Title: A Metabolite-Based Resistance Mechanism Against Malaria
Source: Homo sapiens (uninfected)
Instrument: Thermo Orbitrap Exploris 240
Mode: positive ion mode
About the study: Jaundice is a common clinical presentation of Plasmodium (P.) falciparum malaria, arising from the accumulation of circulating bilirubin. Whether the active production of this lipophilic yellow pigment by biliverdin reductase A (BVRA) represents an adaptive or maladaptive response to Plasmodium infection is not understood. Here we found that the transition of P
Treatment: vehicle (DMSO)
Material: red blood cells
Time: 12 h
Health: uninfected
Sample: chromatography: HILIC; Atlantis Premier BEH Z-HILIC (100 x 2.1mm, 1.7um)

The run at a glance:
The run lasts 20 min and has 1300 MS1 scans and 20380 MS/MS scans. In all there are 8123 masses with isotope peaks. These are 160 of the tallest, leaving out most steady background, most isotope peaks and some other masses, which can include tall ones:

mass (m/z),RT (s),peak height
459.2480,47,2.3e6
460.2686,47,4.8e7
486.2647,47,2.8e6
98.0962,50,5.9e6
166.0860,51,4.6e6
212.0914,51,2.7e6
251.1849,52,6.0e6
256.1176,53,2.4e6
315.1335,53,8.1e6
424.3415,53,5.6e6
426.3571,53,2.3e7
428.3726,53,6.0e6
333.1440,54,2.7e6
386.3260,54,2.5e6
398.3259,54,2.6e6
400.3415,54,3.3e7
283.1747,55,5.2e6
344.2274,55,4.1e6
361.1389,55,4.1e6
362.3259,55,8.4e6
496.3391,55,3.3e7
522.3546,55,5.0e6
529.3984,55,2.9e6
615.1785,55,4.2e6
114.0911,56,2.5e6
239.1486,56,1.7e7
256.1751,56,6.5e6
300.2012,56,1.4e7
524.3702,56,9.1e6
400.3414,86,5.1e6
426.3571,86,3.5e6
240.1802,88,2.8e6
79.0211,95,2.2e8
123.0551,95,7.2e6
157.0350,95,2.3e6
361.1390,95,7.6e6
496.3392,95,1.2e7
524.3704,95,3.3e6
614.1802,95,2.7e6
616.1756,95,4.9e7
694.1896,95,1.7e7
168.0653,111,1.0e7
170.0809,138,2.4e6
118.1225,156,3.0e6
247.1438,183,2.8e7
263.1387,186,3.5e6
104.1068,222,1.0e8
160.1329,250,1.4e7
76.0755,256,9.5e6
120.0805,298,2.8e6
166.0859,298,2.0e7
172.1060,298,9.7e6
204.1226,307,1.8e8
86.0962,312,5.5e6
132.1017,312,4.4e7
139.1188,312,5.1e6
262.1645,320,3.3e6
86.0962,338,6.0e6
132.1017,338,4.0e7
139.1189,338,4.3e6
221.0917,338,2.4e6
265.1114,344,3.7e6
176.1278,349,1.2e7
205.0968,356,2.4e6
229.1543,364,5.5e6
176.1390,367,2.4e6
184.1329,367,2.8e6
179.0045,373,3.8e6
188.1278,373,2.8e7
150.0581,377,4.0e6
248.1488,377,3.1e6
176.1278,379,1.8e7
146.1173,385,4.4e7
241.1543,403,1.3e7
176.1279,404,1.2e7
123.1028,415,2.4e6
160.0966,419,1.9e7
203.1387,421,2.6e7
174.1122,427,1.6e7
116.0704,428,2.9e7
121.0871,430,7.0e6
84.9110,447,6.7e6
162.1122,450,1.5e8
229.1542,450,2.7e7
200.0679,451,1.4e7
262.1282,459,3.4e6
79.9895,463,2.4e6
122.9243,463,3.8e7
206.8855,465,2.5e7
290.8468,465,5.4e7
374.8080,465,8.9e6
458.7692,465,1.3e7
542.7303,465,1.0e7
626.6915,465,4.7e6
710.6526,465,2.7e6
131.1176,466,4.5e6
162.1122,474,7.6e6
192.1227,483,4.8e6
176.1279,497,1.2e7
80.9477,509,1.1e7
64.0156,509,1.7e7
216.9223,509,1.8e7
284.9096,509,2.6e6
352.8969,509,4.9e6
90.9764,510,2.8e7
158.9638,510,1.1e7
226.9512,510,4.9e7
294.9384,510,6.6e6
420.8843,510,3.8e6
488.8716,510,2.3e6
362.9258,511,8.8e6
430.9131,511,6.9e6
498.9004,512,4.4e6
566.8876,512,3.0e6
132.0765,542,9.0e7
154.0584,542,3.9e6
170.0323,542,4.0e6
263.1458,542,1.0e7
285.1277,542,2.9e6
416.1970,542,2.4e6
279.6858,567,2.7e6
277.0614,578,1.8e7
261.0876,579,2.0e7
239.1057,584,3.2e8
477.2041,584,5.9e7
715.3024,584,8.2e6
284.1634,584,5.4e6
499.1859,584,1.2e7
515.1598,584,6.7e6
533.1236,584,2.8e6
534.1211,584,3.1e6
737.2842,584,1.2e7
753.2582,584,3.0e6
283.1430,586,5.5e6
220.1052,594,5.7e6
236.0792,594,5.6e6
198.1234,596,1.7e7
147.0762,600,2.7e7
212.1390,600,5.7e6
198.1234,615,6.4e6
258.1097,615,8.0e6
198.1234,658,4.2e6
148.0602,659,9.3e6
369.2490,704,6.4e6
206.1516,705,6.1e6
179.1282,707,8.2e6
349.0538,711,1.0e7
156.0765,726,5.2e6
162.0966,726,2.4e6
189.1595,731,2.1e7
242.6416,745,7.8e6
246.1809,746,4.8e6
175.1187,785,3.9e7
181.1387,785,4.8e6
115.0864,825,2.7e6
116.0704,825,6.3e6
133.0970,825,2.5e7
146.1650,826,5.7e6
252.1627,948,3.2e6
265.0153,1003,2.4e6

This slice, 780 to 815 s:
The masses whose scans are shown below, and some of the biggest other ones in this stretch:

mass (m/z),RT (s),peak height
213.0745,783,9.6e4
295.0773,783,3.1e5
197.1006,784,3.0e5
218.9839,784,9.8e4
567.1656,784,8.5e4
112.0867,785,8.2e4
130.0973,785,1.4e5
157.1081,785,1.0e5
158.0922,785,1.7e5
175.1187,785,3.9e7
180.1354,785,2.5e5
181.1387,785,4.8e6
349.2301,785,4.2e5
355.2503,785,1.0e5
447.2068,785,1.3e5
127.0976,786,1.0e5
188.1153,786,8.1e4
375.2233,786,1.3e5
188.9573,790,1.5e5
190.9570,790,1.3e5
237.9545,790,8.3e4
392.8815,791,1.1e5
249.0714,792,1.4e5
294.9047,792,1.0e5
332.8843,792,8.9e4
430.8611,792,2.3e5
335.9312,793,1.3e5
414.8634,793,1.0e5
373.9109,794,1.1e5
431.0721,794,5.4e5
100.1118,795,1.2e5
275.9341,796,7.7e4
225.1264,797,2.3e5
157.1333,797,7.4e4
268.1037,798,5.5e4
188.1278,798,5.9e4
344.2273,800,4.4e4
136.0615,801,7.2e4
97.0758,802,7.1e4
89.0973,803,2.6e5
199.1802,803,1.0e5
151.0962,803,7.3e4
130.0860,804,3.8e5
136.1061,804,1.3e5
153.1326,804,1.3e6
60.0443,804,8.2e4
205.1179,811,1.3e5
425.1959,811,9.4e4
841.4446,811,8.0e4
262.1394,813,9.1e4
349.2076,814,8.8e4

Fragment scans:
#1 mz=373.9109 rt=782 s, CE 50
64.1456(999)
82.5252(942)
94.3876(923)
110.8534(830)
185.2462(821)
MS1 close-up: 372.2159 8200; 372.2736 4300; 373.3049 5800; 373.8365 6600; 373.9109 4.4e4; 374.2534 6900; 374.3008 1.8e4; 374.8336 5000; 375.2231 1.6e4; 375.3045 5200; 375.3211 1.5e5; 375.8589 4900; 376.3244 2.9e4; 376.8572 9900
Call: Likely inorganic or metal-containing ion. This scan alone may not settle the call.

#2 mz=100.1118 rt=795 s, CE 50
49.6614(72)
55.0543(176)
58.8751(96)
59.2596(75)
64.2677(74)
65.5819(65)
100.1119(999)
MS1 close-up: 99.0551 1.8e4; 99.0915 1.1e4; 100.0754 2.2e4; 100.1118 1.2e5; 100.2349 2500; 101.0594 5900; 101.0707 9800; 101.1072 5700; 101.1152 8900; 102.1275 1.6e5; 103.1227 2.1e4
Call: The ion is C6H14N+. This scan alone may not settle the call.

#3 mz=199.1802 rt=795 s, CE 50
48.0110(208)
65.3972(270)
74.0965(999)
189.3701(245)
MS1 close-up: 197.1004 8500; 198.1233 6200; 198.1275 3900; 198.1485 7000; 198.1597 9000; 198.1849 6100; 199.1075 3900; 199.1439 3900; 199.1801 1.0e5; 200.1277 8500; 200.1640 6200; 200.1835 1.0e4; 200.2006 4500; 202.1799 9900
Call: C11H23N2O+; most likely C11H22N2O as [M+H]+. No structure assigned. This scan alone may not settle the call.
Chance of each structure for C11H22N2O [M+H]+: 3-cyclohexyl-1,1-diethylurea, CCN(CC)C(=O)NC1CCCCC1: 0.35; none of these: 0.65
Assigned peaks: 74.0965 C4H12N+

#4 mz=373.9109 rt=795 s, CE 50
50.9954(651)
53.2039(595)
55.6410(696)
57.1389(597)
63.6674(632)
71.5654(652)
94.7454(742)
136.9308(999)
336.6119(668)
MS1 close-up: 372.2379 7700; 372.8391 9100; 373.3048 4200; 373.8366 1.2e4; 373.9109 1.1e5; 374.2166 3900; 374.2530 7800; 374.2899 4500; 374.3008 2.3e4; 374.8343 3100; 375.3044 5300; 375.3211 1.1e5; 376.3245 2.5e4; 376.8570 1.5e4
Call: Likely inorganic or metal-containing ion. This scan alone may not settle the call.

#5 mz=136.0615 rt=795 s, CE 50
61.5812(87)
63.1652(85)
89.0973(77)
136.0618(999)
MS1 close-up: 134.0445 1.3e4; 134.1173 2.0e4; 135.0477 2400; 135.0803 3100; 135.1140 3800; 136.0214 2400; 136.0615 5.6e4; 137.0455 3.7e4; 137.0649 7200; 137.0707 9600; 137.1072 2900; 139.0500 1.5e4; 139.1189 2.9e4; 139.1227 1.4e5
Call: The ion is C5H6N5+. This scan alone may not settle the call.

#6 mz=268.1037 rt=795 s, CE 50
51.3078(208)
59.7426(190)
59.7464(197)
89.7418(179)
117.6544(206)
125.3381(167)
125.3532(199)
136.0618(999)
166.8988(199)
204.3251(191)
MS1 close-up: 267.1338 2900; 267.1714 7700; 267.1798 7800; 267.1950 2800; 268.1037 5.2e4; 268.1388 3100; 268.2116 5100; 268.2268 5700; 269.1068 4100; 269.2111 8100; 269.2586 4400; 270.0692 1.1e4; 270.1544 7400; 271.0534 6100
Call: The ion is C10H14N5O4+. This scan alone may not settle the call. Some main peaks are unassigned, so the spectrum may be mixed.

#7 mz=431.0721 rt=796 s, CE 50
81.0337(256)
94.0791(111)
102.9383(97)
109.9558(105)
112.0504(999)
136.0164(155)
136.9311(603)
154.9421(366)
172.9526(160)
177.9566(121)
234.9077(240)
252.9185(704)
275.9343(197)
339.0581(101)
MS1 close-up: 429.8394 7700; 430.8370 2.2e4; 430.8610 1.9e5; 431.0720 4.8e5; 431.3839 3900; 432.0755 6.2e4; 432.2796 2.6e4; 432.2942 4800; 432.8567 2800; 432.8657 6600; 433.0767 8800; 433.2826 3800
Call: Tentative composition C11H21N4O10P2+.

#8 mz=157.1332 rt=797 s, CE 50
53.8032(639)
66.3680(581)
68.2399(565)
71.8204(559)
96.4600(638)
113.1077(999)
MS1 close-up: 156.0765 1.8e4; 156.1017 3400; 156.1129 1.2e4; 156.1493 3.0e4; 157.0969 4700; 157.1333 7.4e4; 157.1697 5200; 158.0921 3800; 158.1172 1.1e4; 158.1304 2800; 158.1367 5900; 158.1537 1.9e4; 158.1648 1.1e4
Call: The ion is C8H17N2O+. This scan alone may not settle the call. Some main peaks are unassigned, so the spectrum may be mixed.

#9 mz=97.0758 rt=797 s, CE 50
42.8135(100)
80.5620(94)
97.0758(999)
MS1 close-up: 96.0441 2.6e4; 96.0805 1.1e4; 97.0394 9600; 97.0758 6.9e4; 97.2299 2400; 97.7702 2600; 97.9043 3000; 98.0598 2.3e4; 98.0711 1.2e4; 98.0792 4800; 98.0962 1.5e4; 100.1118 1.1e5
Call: The ion is C5H9N2+. This scan alone may not settle the call.

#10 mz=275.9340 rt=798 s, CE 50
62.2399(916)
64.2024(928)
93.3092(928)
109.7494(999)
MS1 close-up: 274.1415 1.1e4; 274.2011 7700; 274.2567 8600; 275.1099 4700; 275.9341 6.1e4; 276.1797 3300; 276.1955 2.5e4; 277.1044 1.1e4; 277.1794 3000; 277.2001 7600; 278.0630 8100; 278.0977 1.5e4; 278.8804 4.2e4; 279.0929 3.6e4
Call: Likely inorganic or metal-containing ion. This scan alone may not settle the call.

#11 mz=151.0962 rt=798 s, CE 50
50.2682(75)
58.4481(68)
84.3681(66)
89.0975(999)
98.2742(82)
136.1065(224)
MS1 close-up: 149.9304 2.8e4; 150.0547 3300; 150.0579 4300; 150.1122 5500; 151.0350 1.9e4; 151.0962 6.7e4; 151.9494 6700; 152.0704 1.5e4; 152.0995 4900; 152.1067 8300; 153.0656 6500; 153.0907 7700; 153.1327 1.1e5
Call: Tentative composition C6H15O4+.

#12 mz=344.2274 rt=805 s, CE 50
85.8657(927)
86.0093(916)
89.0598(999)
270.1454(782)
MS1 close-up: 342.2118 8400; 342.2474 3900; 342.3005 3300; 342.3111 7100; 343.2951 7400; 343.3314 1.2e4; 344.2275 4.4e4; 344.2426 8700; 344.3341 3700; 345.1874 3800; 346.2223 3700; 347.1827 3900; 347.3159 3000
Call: [M+NH4]+ of C14H30O8, probably heptaethylene glycol, OCCOCCOCCOCCOCCOCCOCCO. Some main peaks are unassigned, so the spectrum may be mixed.

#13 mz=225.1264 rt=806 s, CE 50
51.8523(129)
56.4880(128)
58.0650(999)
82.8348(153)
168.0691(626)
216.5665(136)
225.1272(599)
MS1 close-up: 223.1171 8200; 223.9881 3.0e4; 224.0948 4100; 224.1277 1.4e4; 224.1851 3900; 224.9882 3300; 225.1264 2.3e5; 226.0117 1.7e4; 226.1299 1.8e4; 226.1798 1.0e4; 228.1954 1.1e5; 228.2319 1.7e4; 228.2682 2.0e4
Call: The ion is C8H21N2O3S+. Class: Organic sulfonic acids and derivatives.
Assigned peaks: 58.0650 C3H8N+; 168.0691 C5H14NO3S+ (loss of C3H7N); 225.1272 precursor

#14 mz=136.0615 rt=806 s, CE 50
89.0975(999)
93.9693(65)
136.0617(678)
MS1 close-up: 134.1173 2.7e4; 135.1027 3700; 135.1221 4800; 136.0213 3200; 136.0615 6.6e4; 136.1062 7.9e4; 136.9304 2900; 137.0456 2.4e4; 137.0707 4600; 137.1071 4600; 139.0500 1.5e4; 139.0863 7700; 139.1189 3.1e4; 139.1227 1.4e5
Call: The ion is C5H6N5+. This scan alone may not settle the call. Some main peaks are unassigned, so the spectrum may be mixed. The spectrum may be mixed.

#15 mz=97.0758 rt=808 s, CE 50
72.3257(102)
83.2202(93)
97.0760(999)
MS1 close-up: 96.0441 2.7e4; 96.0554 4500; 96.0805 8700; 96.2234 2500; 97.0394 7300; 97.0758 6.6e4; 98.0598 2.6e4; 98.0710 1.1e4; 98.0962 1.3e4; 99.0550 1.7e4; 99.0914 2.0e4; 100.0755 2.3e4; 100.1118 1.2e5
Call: Tentative composition C5H9N2+. This scan alone may not settle the call.

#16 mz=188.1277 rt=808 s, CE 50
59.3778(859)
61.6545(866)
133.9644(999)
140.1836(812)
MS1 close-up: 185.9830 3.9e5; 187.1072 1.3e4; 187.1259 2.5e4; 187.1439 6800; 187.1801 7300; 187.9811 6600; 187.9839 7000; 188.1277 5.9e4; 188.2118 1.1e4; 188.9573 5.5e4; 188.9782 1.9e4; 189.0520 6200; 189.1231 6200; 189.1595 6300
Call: The ion is C9H18NO3+. This scan alone may not settle the call. Some main peaks are unassigned, so the spectrum may be mixed.

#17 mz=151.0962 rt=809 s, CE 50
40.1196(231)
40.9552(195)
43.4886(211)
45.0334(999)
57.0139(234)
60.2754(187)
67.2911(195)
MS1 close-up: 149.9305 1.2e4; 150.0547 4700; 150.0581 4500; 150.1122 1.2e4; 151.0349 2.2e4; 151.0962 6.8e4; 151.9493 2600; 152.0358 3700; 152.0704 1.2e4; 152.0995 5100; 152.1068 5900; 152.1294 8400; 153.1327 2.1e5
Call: C6H15O4+; most likely C6H14O4 as [M+H]+. No structure assigned. Some main peaks are unassigned, so the spectrum may be mixed.

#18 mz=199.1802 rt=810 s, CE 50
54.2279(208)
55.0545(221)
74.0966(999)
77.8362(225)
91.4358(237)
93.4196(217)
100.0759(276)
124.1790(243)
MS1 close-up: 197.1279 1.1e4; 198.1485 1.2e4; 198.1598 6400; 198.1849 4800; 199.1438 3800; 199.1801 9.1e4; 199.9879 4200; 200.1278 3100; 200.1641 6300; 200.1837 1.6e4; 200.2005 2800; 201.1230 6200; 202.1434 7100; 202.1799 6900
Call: C11H23N2O+; most likely C11H22N2O as [M+H]+. No structure assigned. Class: Organic carbonic acids and derivatives.
Chance of each structure for C11H22N2O [M+H]+: 3-cyclohexyl-1,1-diethylurea, CCN(CC)C(=O)NC1CCCCC1: 0.20; none of these: 0.80
Assigned peaks: 55.0545 C4H7+; 74.0966 C4H12N+; 100.0759 C5H10NO+ (loss of C6H13N)

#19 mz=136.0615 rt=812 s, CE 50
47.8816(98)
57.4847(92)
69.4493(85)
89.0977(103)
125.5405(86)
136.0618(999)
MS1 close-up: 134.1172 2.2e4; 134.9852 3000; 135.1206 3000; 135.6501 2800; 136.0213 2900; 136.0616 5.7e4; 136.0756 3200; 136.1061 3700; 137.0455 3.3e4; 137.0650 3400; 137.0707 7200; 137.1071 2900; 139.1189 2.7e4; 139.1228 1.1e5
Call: The ion is C5H6N5+. This scan alone may not settle the call.

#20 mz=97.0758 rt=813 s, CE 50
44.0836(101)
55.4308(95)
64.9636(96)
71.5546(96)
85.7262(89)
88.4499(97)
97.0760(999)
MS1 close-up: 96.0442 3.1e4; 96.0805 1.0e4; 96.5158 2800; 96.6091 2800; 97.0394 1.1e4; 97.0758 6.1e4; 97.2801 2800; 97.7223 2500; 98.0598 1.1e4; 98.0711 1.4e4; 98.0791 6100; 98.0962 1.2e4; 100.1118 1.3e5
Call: Tentative composition C5H9N2+. This scan alone may not settle the call.

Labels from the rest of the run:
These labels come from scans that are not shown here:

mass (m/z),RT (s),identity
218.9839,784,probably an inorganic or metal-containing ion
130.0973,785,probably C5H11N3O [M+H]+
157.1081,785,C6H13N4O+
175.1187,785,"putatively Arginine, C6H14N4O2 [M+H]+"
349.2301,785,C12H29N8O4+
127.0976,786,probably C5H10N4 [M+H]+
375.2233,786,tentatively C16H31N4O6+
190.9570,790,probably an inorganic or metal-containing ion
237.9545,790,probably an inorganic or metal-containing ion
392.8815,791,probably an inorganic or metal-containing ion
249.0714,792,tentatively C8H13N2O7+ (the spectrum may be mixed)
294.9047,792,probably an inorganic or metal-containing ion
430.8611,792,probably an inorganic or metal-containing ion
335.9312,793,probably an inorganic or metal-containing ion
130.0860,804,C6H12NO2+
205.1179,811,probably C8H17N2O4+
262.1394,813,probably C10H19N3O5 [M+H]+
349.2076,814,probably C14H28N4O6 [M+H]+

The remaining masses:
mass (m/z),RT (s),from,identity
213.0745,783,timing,probably [M+K]+ of the molecule that gives 175.1187 (putatively Arginine)
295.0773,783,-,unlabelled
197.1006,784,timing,probably [M+Na]+ of the molecule that gives 175.1187 (putatively Arginine)
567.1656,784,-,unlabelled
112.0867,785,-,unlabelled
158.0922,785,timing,probably [M+H-NH3]+ of the molecule that gives 175.1187 (putatively Arginine)
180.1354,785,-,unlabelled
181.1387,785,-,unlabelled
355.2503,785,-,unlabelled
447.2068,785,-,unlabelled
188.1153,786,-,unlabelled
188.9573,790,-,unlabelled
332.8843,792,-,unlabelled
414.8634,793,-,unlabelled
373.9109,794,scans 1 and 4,probably an inorganic or metal-containing ion
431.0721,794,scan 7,tentatively C11H21N4O10P2+
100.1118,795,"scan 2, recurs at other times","probably C6H14N+ (perhaps background, or a peak's tail)"
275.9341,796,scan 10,probably an inorganic or metal-containing ion
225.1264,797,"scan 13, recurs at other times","C8H21N2O3S+ (perhaps background, or a peak's tail)"
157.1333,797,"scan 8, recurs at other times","probably C8H17N2O+ (the spectrum may be mixed) (perhaps background, or a peak's tail)"
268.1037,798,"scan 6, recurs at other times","probably C10H14N5O4+ (the spectrum may be mixed) (perhaps background, or a peak's tail)"
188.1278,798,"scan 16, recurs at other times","probably C9H18NO3+ (the spectrum may be mixed) (perhaps background, or a peak's tail)"
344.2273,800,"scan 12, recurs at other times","likely heptaethylene glycol, C14H30O8 [M+NH4]+ (the spectrum may be mixed), usually a lab contaminant (perhaps background, or a peak's tail)"
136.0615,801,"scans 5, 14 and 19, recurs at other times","probably C5H6N5+ (perhaps background, or a peak's tail)"
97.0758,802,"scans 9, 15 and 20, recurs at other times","probably C5H9N2+ (perhaps background, or a peak's tail)"
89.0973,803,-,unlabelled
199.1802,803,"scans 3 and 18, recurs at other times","probably C11H22N2O [M+H]+ (perhaps background, or a peak's tail)"
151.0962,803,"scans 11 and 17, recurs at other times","probably C6H14O4 [M+H]+ (the spectrum may be mixed) (perhaps background, or a peak's tail)"
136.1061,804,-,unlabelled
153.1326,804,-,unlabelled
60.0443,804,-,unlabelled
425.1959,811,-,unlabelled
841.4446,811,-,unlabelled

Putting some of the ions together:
- At 785 s, 4 masses probably come from one molecule, putatively Arginine (C6H14N4O2): 175.1187 [M+H]+, 197.1006 [M+Na]+, 213.0745 [M+K]+ and 158.0922 [M+H-NH3]+.